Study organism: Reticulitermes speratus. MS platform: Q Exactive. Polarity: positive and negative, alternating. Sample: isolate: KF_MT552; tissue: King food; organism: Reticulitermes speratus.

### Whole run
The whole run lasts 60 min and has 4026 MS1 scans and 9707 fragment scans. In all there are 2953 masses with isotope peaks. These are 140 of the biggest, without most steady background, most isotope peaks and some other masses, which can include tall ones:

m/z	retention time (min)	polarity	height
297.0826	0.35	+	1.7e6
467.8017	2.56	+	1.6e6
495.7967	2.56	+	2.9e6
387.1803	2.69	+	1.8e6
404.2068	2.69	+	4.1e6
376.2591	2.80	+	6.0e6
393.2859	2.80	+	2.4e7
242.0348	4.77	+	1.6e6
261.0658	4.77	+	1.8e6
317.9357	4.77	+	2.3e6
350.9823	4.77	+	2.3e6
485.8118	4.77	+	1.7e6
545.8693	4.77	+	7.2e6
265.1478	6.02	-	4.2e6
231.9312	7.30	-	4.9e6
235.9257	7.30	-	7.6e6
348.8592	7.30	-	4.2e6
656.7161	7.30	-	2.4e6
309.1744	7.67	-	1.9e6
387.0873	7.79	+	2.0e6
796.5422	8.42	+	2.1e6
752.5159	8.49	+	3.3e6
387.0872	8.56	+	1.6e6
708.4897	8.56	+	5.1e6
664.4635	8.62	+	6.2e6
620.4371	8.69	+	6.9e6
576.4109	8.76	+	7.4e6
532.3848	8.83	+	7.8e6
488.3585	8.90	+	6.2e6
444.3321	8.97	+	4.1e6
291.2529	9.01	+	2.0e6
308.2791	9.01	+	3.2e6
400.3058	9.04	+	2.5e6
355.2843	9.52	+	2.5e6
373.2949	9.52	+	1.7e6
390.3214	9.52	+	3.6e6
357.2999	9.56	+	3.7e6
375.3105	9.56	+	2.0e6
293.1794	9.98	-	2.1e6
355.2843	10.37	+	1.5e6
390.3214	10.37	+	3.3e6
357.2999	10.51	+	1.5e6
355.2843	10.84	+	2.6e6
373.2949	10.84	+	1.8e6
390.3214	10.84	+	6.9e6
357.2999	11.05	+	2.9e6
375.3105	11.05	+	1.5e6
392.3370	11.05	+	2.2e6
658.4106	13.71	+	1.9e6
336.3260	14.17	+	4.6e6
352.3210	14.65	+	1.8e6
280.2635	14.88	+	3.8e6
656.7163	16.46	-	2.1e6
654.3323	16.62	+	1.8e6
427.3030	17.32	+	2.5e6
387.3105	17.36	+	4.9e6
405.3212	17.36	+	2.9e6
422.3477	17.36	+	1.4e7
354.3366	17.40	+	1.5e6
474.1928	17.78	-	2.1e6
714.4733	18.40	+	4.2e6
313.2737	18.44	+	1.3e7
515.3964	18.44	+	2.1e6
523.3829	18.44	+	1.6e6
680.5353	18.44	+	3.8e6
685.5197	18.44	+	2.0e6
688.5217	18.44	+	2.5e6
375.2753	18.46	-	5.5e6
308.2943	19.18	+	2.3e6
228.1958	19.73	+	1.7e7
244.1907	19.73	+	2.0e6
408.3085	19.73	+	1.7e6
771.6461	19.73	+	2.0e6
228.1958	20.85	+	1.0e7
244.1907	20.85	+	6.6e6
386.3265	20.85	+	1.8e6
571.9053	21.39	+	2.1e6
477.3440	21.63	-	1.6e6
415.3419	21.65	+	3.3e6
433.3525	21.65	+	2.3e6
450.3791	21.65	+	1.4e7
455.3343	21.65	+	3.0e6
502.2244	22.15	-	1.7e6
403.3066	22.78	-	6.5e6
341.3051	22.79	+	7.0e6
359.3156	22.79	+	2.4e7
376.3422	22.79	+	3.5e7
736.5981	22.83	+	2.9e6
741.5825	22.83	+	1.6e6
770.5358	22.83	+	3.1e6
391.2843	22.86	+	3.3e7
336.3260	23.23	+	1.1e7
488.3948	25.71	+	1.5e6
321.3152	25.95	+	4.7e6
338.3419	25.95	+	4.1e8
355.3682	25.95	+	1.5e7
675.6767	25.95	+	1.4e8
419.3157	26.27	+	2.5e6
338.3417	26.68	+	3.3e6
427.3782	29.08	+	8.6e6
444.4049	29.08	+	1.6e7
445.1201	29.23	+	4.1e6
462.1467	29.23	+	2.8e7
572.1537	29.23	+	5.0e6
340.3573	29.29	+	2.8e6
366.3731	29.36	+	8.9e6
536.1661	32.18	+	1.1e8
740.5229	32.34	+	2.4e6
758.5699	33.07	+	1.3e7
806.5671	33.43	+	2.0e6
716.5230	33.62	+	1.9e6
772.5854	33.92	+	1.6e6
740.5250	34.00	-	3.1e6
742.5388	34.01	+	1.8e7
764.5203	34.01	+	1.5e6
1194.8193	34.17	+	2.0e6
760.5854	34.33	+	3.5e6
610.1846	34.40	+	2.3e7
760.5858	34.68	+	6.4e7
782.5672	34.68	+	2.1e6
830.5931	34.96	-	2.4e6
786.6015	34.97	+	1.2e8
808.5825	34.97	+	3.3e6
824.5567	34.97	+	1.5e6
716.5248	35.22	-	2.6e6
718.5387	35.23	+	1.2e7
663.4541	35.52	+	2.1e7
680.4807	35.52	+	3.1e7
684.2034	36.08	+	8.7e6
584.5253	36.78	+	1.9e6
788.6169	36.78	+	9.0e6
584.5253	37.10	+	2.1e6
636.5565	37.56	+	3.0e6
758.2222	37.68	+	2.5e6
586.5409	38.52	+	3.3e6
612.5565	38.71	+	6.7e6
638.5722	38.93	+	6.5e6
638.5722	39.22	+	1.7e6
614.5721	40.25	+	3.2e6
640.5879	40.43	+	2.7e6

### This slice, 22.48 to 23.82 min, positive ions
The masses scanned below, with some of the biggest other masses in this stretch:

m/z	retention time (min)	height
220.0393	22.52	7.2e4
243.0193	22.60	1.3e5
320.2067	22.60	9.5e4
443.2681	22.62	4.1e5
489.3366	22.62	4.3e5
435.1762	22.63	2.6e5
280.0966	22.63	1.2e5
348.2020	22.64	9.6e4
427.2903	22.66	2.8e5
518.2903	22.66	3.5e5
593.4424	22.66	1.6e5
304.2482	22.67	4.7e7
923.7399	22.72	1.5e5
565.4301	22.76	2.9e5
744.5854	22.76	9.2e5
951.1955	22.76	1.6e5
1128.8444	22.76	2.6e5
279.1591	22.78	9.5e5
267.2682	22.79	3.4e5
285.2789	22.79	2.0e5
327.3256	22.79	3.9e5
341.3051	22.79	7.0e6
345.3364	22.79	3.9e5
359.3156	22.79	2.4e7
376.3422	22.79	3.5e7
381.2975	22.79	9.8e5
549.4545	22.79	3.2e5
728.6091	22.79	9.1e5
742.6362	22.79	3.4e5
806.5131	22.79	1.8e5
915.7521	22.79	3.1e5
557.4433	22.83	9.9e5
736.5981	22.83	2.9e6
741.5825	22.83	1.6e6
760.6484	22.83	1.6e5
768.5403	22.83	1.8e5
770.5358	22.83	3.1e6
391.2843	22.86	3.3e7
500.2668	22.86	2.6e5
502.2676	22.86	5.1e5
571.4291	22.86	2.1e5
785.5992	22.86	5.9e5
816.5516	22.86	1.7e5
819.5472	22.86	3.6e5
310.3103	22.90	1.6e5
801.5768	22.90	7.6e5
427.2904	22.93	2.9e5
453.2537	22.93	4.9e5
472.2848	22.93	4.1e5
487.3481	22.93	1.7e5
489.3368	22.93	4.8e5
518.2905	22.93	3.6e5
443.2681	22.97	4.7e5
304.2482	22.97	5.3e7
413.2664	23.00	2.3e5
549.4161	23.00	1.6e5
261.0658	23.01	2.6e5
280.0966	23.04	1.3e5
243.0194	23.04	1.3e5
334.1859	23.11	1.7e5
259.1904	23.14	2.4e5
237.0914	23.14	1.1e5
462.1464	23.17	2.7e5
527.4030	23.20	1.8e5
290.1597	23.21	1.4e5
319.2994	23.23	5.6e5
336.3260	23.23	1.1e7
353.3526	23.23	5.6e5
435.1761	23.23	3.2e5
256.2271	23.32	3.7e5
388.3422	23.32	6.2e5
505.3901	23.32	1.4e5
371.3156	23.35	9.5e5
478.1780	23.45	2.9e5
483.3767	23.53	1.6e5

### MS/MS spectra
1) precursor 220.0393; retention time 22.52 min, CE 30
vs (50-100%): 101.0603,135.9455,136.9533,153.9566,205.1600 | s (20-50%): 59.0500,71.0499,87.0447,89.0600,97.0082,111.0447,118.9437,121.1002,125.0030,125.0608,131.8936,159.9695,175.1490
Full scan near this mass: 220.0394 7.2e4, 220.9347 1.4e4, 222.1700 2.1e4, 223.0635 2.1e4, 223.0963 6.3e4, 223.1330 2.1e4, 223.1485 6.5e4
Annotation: Probably not a sample metabolite as such: iron adduct ion, FeC7H16O4+. A better scan would help confirm this. Estimated probability 0.71.

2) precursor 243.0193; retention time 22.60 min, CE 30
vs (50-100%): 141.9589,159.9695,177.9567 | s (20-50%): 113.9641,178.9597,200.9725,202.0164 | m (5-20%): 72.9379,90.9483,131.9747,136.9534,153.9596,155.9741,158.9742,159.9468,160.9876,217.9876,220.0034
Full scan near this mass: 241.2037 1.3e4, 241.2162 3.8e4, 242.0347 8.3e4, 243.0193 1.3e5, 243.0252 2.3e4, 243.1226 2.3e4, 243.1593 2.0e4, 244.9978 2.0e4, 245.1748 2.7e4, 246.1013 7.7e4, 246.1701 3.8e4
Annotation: Likely inorganic or metal-containing ion. Estimated probability 0.80.

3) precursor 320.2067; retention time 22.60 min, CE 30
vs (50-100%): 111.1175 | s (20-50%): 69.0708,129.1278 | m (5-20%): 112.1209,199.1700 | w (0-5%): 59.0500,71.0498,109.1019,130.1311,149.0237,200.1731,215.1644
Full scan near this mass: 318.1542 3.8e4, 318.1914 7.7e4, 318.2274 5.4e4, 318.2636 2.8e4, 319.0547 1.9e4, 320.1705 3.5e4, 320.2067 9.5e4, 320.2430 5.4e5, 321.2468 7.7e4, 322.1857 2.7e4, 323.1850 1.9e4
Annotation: Likely formula C15H26O6 ([M+NH4]+, ion C15H30NO6+). Estimated probability 0.78. The spectrum may be mixed.
Peak formulas, by exact mass:
  69.0708 = C5H9+
  111.1175 = C8H15+
  129.1278 = C8H17O+ loss of C7H13NO5
  149.0237 = C8H5O3+
  199.1700 = C12H23O2+ loss of C3H7NO4

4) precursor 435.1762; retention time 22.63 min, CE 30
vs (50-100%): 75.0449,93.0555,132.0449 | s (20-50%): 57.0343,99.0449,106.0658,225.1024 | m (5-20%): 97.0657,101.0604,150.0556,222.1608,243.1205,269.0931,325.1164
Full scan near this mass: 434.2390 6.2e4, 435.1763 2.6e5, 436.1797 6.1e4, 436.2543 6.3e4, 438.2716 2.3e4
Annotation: Tentative composition C21H27N2O8+. Estimated probability 0.63.
Possible structures for C21H26N2O8 [M+H]+ (probability):
  O=C(Nc1ccc(Cc2ccc(NC(=O)OCC(O)CO)cc2)cc1)OCC(O)CO (in silico), p=0.18
  other, p=0.82
Peak formulas, by exact mass:
  57.0343 = C3H5O+
  75.0449 = C3H7O2+
  93.0555 = C3H9O3+
  97.0657 = C6H9O+
  99.0449 = C5H7O2+
  101.0604 = C5H9O2+
  106.0658 = C7H8N+
  132.0449 = C8H6NO+
  150.0556 = C8H8NO2+
  225.1024 = C14H13N2O+
  269.0931 = C15H13N2O3+ loss of C6H14O5
  325.1164 = C15H19NO7+•

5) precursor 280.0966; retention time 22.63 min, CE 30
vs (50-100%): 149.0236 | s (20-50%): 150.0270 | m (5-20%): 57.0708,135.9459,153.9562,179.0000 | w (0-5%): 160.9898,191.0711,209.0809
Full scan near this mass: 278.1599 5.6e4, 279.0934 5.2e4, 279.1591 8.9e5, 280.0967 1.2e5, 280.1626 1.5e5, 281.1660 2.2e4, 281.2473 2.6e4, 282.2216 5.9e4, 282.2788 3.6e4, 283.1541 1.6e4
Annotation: Ranked ion formulas (unconfirmed): C17H14NO3+ 0.60. The first would be C17H13NO3 as [M+H]+. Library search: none. The spectrum may be mixed.

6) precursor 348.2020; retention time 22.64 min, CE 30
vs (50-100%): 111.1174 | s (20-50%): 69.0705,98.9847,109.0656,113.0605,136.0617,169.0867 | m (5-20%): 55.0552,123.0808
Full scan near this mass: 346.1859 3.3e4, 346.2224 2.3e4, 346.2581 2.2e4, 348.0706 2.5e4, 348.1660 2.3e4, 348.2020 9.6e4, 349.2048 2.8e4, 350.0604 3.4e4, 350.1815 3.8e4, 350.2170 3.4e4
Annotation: Ranked ion formulas (unconfirmed): C16H30NO7+ 0.75. Assuming C16H30NO7+: assigned ions: 169.0867 C9H13O3+, 123.0808 C8H11O+, 113.0605 C6H9O2+, 111.1174 C8H15+, 109.0656 C7H9O+, 69.0705 C5H9+, 55.0552 C4H7+. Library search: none.

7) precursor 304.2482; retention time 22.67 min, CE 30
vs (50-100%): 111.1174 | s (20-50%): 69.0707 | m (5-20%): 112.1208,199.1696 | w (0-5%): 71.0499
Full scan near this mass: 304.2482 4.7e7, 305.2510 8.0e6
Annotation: [M+NH4]+ of C16H30O4, probably 2,2,4-Trimethyl-1,3-pentadienol diisobutyrate, CC(C)C(=O)OCC(C)(C)C(OC(=O)C(C)C)C(C)C. Estimated probability 0.87. Likely class: Carboxylic acids and derivatives.
Possible structures for C16H30O4 [M+NH4]+ (probability):
  2,2,4-Trimethyl-1,3-pentadienol diisobutyrate, CC(C)C(=O)OCC(C)(C)C(OC(=O)C(C)C)C(C)C, p=0.87
  (3-butanoyloxy-2,2,4-trimethylpentyl) butanoate, CCCC(=O)OCC(C)(C)C(OC(=O)CCC)C(C)C, p=0.04
  other, p=0.09
Peak formulas, by exact mass:
  69.0707 = C5H9+
  111.1174 = C8H15+ loss of C8H19NO4
  199.1696 = C12H23O2+ loss of C4H11NO2

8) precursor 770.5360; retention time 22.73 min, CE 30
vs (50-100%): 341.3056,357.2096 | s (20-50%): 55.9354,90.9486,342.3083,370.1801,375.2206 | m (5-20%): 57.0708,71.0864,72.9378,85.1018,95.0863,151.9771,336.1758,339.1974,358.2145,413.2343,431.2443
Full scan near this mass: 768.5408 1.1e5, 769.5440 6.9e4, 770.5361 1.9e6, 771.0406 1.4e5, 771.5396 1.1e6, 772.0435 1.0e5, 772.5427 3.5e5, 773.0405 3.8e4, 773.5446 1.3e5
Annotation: No confident formula. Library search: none.

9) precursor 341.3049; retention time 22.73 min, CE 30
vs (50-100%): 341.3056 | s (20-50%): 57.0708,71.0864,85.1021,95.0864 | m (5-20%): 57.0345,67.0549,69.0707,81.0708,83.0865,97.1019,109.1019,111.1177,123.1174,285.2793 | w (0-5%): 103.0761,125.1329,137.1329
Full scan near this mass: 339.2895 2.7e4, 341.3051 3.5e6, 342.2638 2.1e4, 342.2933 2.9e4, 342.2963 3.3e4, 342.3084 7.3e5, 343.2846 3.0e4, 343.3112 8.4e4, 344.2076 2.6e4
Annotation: [M+H-H2O]+ of MG 18:0, C21H42O4. Estimated probability 0.91.
Peak formulas, by exact mass:
  57.0345 = C3H5O+
  57.0708 = C4H9+
  67.0549 = C5H7+
  69.0707 = C5H9+
  71.0864 = C5H11+
  81.0708 = C6H9+
  83.0865 = C6H11+
  85.1021 = C6H13+
  95.0864 = C7H11+
  97.1019 = C7H13+
  103.0761 = C5H11O2+
  109.1019 = C8H13+
  111.1177 = C8H15+
  123.1174 = C9H15+
  125.1329 = C9H17+
  137.1329 = C10H17+
  285.2793 = C18H37O2+ loss of C3H4O
  341.3056 = C21H41O3+ precursor

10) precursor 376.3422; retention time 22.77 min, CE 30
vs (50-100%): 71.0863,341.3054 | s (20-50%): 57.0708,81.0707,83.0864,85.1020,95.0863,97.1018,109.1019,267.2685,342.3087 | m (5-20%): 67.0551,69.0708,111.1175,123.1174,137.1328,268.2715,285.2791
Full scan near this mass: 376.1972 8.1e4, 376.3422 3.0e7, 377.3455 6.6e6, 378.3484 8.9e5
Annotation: Appears at about the same time as scan 9, and together they fit one molecule, C21H42O4, as [M+H-H2O]+ there and [M+NH4]+ here. [M+NH4]+ of MG 18:0, C21H42O4. Estimated probability 0.96.
Peak formulas, by exact mass:
  57.0708 = C4H9+
  67.0551 = C5H7+
  69.0708 = C5H9+
  71.0863 = C5H11+
  81.0707 = C6H9+
  83.0864 = C6H11+
  85.1020 = C6H13+
  95.0863 = C7H11+
  97.1018 = C7H13+
  109.1019 = C8H13+
  111.1175 = C8H15+
  123.1174 = C9H15+
  137.1328 = C10H17+
  267.2685 = C18H35O+
  285.2791 = C18H37O2+ loss of C3H9NO2
  341.3054 = C21H41O3+ loss of H2O + NH3

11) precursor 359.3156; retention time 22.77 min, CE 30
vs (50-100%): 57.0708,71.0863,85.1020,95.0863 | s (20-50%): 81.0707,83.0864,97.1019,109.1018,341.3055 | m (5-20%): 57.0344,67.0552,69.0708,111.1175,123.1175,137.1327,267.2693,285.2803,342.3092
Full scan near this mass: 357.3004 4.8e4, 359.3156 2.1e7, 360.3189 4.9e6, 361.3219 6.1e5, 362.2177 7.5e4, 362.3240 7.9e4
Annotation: Appears at about the same time as scan 9, and the two masses fit one molecule, C21H42O4, as [M+H-H2O]+ there and [M+H]+ here. That would make the ion C21H43O4+.
Peak formulas, by exact mass:
  57.0344 = C3H5O+
  57.0708 = C4H9+
  67.0552 = C5H7+
  69.0708 = C5H9+
  71.0863 = C5H11+
  81.0707 = C6H9+
  83.0864 = C6H11+
  85.1020 = C6H13+
  95.0863 = C7H11+
  97.1019 = C7H13+
  109.1018 = C8H13+
  111.1175 = C8H15+
  123.1175 = C9H15+
  137.1327 = C10H17+
  267.2693 = C18H35O+ loss of C3H8O3
  285.2803 = C18H37O2+ loss of C3H6O2
  341.3055 = C21H41O3+ loss of H2O

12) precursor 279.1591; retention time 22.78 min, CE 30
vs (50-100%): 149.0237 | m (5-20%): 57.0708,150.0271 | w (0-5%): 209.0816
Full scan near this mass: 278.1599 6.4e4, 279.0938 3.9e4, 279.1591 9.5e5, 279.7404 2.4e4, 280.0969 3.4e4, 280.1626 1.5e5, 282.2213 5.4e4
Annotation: [M+H]+ of C16H22O4; a weak lead is Dibutyl phthalate, CCCCOC(=O)c1ccccc1C(=O)OCCCC or something close to it. Estimated probability 0.55. Likely class: Benzene and substituted derivatives.
Peak formulas, by exact mass:
  57.0708 = C4H9+
  149.0237 = C8H5O3+ loss of C8H18O

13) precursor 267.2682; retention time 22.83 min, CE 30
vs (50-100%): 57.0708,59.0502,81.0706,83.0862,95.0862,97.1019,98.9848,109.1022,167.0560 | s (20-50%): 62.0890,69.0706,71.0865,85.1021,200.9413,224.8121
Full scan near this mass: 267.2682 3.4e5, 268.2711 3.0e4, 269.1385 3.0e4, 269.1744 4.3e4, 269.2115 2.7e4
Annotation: Ion formula C18H35O+; adduct and structure open. Estimated probability 0.98.
Peak formulas, by exact mass:
  57.0708 = C4H9+
  59.0502 = C3H7O+
  69.0706 = C5H9+ loss of C13H26O
  71.0865 = C5H11+ loss of C13H24O
  81.0706 = C6H9+ loss of C12H26O
  83.0862 = C6H11+ loss of C12H24O
  85.1021 = C6H13+ loss of C12H22O
  95.0862 = C7H11+ loss of C11H24O
  97.1019 = C7H13+ loss of C11H22O
  109.1022 = C8H13+ loss of C10H22O

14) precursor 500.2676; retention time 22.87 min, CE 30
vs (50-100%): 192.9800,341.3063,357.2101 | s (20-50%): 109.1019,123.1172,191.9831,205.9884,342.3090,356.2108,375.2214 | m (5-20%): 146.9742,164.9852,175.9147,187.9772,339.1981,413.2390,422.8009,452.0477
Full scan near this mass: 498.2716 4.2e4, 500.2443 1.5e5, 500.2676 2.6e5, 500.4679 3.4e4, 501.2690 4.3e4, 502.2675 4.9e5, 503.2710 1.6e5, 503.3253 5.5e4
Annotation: No confident formula. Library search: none.

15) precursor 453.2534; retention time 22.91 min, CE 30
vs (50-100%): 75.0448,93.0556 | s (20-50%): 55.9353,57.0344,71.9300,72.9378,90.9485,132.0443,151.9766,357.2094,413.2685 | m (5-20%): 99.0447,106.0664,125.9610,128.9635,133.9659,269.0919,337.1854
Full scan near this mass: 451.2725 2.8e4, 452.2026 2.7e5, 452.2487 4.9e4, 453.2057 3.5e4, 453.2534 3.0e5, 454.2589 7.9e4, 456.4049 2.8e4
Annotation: No confident formula. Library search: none.

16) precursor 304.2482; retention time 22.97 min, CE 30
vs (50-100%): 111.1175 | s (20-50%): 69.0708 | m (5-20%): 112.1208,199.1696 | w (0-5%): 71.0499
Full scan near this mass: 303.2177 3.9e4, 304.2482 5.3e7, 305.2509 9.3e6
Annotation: [M+NH4]+ of C16H30O4, probably 2,2,4-Trimethyl-1,3-pentadienol diisobutyrate, CC(C)C(=O)OCC(C)(C)C(OC(=O)C(C)C)C(C)C. Estimated probability 0.87. Likely class: Carboxylic acids and derivatives.
Possible structures for C16H30O4 [M+NH4]+ (probability):
  2,2,4-Trimethyl-1,3-pentadienol diisobutyrate, CC(C)C(=O)OCC(C)(C)C(OC(=O)C(C)C)C(C)C, p=0.87
  (3-butanoyloxy-2,2,4-trimethylpentyl) butanoate, CCCC(=O)OCC(C)(C)C(OC(=O)CCC)C(C)C, p=0.04
  other, p=0.09
Peak formulas, by exact mass:
  69.0708 = C5H9+
  111.1175 = C8H15+ loss of C8H19NO4
  199.1696 = C12H23O2+ loss of C4H11NO2

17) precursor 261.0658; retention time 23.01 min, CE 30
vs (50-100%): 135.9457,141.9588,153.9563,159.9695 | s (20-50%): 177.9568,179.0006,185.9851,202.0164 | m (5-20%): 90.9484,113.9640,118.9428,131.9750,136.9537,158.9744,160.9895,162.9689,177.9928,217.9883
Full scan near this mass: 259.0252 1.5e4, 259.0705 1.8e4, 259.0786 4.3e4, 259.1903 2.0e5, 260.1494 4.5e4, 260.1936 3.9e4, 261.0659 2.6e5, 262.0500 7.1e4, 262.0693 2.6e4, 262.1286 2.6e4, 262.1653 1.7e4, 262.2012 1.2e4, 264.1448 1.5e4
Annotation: Probably not a sample metabolite as such: iron adduct ion, FeC9H19NO4+. Estimated probability 0.83.

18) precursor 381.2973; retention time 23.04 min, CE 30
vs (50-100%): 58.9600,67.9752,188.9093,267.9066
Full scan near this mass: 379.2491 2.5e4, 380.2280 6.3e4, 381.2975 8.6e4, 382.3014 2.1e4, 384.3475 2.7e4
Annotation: Ion formula C21H42NaO4+; adduct and structure open. This ion alone may not settle the call. Much of the strong signal is not assigned to this ion.

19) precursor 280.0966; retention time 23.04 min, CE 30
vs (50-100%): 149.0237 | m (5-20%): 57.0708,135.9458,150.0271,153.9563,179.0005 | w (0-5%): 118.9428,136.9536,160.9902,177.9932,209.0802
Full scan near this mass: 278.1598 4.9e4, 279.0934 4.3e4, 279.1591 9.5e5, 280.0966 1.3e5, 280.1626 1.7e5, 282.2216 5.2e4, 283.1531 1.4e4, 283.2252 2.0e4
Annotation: Ranked ion formulas (unconfirmed): C17H14NO3+ 0.27. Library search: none. The spectrum may be mixed.

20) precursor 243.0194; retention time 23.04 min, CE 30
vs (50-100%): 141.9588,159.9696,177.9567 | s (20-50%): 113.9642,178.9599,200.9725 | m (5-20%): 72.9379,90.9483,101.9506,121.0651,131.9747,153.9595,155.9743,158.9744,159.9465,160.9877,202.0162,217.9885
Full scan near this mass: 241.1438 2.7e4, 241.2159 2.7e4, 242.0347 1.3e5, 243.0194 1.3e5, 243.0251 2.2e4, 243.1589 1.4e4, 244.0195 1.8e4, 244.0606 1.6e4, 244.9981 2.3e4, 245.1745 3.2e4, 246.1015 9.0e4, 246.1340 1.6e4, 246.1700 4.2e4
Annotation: Likely inorganic or metal-containing ion. Estimated probability 0.80.

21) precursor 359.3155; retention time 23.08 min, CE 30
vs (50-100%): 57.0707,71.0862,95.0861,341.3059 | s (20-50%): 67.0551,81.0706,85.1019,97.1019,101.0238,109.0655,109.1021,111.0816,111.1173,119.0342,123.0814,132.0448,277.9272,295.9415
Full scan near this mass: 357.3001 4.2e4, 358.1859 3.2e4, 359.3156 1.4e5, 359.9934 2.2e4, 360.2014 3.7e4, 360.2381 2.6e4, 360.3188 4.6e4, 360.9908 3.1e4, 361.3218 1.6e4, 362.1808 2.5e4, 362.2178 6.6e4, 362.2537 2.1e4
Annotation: This mass peaks at the same time as that of scan 9, and the two masses fit one molecule, C21H42O4, as [M+H-H2O]+ there and [M+H]+ here. Likely the lipid MG 18:0 (C21H42O4, [M+H]+). Estimated probability 0.83.
Peak formulas, by exact mass:
  57.0707 = C4H9+
  67.0551 = C5H7+
  71.0862 = C5H11+
  81.0706 = C6H9+
  85.1019 = C6H13+
  95.0861 = C7H11+
  97.1019 = C7H13+
  101.0238 = C4H5O3+
  109.0655 = C7H9O+
  109.1021 = C8H13+
  111.0816 = C7H11O+
  111.1173 = C8H15+
  119.0342 = C4H7O4+
  123.0814 = C8H11O+
  341.3059 = C21H41O3+ loss of H2O

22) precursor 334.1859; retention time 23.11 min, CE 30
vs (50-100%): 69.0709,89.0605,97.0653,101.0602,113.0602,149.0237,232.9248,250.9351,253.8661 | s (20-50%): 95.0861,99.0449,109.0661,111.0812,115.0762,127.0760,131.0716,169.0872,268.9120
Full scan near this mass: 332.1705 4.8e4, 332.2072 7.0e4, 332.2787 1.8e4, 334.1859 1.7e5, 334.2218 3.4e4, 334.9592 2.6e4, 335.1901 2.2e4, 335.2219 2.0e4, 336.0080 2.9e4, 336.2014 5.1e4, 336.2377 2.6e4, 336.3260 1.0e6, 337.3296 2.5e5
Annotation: Tentative composition C15H28NO7+. The call may need more than this one scan. Estimated probability 0.82.
Peak formulas, by exact mass:
  69.0709 = C5H9+
  89.0605 = C4H9O2+
  95.0861 = C7H11+
  97.0653 = C6H9O+
  99.0449 = C5H7O2+
  101.0602 = C5H9O2+
  109.0661 = C7H9O+
  111.0812 = C7H11O+
  113.0602 = C6H9O2+
  115.0762 = C6H11O2+
  127.0760 = C7H11O2+
  131.0716 = C6H11O3+
  149.0237 = C8H5O3+
  169.0872 = C9H13O3+ loss of C6H15NO4

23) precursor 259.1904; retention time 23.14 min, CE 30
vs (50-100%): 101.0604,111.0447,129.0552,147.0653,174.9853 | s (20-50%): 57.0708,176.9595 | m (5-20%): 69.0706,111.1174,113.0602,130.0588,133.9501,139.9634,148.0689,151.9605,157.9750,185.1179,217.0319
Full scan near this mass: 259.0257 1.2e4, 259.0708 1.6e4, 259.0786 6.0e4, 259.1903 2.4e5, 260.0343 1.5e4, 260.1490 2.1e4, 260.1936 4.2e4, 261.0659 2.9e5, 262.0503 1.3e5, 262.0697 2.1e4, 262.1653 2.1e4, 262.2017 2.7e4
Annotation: Likely formula C14H26O4 ([M+H]+, ion C14H27O4+). Estimated probability 0.96. Likely class: Fatty Acyls.
Peak formulas, by exact mass:
  57.0708 = C4H9+
  69.0706 = C5H9+ loss of C9H18O4
  101.0604 = C5H9O2+ loss of C9H18O2
  111.0447 = C6H7O2+
  111.1174 = C8H15+ loss of C6H12O4
  113.0602 = C6H9O2+ loss of C8H18O2
  129.0552 = C6H9O3+ loss of C8H18O
  147.0653 = C6H11O4+ loss of C8H16
  185.1179 = C10H17O3+ loss of C4H10O

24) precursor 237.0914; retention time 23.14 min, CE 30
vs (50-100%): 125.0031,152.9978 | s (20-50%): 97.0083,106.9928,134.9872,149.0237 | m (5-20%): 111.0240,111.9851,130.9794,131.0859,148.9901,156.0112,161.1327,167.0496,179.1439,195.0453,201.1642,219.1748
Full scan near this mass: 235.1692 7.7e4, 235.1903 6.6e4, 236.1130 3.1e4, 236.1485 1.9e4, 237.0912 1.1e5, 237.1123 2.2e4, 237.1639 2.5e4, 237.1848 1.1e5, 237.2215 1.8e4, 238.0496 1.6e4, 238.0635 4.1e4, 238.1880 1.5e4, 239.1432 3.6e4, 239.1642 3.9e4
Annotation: No confident formula. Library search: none. The spectrum may be mixed.

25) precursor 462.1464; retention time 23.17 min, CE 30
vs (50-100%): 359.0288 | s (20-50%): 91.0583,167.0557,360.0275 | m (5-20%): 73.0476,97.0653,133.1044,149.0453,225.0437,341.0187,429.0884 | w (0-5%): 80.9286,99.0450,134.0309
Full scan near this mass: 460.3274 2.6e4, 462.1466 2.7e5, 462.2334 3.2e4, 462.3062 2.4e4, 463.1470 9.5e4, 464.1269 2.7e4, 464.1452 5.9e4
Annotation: Likely siloxane background ion. Estimated probability 0.95.

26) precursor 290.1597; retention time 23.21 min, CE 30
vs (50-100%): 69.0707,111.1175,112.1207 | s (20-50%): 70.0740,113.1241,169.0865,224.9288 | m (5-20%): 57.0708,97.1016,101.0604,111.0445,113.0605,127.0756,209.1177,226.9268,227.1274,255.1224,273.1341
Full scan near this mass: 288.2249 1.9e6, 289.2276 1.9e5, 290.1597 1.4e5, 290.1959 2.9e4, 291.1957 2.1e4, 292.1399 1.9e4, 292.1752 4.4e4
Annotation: Tentative composition C13H24NO6+. Estimated probability 0.64.
Peak formulas, by exact mass:
  57.0708 = C4H9+
  69.0707 = C5H9+
  97.1016 = C7H13+ loss of C6H11NO6
  101.0604 = C5H9O2+ loss of C8H15NO4
  111.0445 = C6H7O2+ loss of C7H17NO4
  111.1175 = C8H15+ loss of C5H9NO6
  113.0605 = C6H9O2+ loss of C7H15NO4
  127.0756 = C7H11O2+ loss of C6H13NO4
  169.0865 = C9H13O3+ loss of C4H11NO3
  209.1177 = C12H17O3+
  273.1341 = C13H21O6+ loss of NH3

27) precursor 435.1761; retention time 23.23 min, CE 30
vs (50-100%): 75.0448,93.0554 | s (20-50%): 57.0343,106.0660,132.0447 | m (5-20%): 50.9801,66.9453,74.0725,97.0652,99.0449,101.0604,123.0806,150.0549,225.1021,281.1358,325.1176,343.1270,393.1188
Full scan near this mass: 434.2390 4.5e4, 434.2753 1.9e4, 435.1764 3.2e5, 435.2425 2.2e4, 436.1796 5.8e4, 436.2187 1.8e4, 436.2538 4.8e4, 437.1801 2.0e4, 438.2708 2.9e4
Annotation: Tentative composition C21H27N2O8+. Estimated probability 0.63.
Possible structures for C21H26N2O8 [M+H]+ (probability):
  O=C(Nc1ccc(Cc2ccc(NC(=O)OCC(O)CO)cc2)cc1)OCC(O)CO (in silico), p=0.18
  other, p=0.82
Peak formulas, by exact mass:
  57.0343 = C3H5O+
  75.0448 = C3H7O2+
  93.0554 = C3H9O3+
  97.0652 = C6H9O+
  99.0449 = C5H7O2+
  101.0604 = C5H9O2+
  106.0660 = C7H8N+
  123.0806 = C8H11O+
  132.0447 = C8H6NO+
  150.0549 = C8H8NO2+
  225.1021 = C14H13N2O+
  281.1358 = C10H21N2O7+ loss of C11H6O
  343.1270 = C15H21NO8+•

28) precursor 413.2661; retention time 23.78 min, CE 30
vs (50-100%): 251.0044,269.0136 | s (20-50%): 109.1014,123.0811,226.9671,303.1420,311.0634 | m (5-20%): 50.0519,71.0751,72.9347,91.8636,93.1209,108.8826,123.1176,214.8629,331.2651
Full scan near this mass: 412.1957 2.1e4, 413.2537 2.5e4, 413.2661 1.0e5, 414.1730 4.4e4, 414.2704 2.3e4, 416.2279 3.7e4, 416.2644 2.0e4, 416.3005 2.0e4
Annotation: No confident formula. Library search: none.

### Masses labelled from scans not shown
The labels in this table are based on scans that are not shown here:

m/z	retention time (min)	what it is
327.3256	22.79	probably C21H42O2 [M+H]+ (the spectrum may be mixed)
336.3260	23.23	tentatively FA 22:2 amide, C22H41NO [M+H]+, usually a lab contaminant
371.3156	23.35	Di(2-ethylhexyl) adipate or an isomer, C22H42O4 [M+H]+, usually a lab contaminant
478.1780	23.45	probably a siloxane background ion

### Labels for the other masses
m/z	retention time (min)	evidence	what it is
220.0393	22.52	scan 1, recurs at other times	probably an iron adduct ion (perhaps background, or a peak's tail)
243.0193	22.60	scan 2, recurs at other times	probably an inorganic or metal-containing ion (perhaps background, or a peak's tail)
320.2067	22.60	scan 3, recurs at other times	probably C15H26O6 [M+NH4]+ (the spectrum may be mixed) (perhaps background, or a peak's tail)
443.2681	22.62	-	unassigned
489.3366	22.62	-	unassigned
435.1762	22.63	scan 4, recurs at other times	tentatively C21H27N2O8+ (perhaps background, or a peak's tail)
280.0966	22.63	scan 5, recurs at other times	unassigned (perhaps background, or a peak's tail)
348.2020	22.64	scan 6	unassigned
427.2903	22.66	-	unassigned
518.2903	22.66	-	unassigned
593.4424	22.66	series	probably a PEG-type polymer or detergent, one of a series 44.026 Da apart in neutral mass
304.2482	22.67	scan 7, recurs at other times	likely 2,2,4-Trimethyl-1,3-pentadienol diisobutyrate, C16H30O4 [M+NH4]+, usually a lab contaminant (perhaps background, or a peak's tail)
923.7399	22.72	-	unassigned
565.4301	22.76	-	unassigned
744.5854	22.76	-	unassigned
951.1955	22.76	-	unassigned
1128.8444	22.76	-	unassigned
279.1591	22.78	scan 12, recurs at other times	tentatively Dibutyl phthalate or an isomer, C16H22O4 [M+H]+, usually a lab contaminant (perhaps background, or a peak's tail)
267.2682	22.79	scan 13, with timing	C18H35O+, probably an in-source fragment of the molecule that gives 376.3422 (MG 18:0)
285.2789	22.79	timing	probably an in-source fragment of the molecule that gives 376.3422 (MG 18:0)
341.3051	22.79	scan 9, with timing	probably [M+H-H2O]+ of the molecule that gives 376.3422 (MG 18:0)
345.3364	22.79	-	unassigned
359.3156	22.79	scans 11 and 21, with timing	probably [M+H]+ of the molecule that gives 376.3422 (MG 18:0)
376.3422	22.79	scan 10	MG 18:0, C21H42O4 [M+NH4]+
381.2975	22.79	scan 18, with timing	probably [M+Na]+ of the molecule that gives 376.3422 (MG 18:0)
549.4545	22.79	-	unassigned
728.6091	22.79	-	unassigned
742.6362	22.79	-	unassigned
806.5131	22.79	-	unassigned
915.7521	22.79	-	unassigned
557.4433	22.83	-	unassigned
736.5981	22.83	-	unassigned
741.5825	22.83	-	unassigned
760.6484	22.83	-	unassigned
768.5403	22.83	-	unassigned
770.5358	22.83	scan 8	unassigned
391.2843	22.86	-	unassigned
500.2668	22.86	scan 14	unassigned
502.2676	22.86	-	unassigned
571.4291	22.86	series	probably a PEG-type polymer or detergent, one of a series 44.026 Da apart in neutral mass
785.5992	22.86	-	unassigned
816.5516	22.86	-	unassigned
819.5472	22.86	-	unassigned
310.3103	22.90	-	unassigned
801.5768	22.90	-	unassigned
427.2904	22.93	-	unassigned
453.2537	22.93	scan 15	unassigned
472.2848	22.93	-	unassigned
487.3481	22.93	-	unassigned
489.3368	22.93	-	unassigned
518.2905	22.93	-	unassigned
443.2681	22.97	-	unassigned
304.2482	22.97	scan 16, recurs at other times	likely 2,2,4-Trimethyl-1,3-pentadienol diisobutyrate, C16H30O4 [M+NH4]+, usually a lab contaminant (perhaps background, or a peak's tail)
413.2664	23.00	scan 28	unassigned
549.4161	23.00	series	probably a PEG-type polymer or detergent, one of a series 44.026 Da apart in neutral mass
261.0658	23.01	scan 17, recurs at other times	probably an iron adduct ion (perhaps background, or a peak's tail)
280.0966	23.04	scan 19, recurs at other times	unassigned (perhaps background, or a peak's tail)
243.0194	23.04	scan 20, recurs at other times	probably an inorganic or metal-containing ion (perhaps background, or a peak's tail)
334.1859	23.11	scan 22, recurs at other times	tentatively C15H28NO7+ (perhaps background, or a peak's tail)
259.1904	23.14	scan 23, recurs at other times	probably C14H26O4 [M+H]+ (perhaps background, or a peak's tail)
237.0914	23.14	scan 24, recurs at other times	unassigned (perhaps background, or a peak's tail)
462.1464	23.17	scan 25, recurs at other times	probably a siloxane background ion (perhaps background, or a peak's tail)
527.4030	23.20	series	probably a PEG-type polymer or detergent, one of a series 44.026 Da apart in neutral mass
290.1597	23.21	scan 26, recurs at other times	tentatively C13H24NO6+ (perhaps background, or a peak's tail)
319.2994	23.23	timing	probably [M+H-NH3]+ of the molecule that gives 336.3260 (tentatively FA 22:2 amide), usually a lab contaminant
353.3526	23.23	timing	probably [M+NH4]+ of the molecule that gives 336.3260 (tentatively FA 22:2 amide), usually a lab contaminant
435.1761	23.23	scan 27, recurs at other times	tentatively C21H27N2O8+ (perhaps background, or a peak's tail)
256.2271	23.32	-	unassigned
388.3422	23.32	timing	probably [M+NH4]+ of the molecule that gives 371.3156 (Di(2-ethylhexyl) adipate or an isomer), usually a lab contaminant
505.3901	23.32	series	probably a PEG-type polymer or detergent, one of a series 44.026 Da apart in neutral mass
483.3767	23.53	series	probably a PEG-type polymer or detergent, one of a series 44.026 Da apart in neutral mass

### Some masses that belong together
- At 22.79 min, 6 masses probably come from one molecule, MG 18:0 (C21H42O4): 376.3422 [M+NH4]+, 359.3156 [M+H]+, 381.2975 [M+Na]+, 341.3051 [M+H-H2O]+, 267.2682 fragment and 285.2789 fragment.
- At 23.23 min, 3 masses probably come from one molecule, tentatively FA 22:2 amide (C22H41NO), usually a lab contaminant: 336.3260 [M+H]+, 353.3526 [M+NH4]+ and 319.2994 [M+H-NH3]+.
- At 23.35 min, 2 masses probably come from one molecule, Di(2-ethylhexyl) adipate or an isomer (C22H42O4), usually a lab contaminant: 371.3156 [M+H]+ and 388.3422 [M+NH4]+.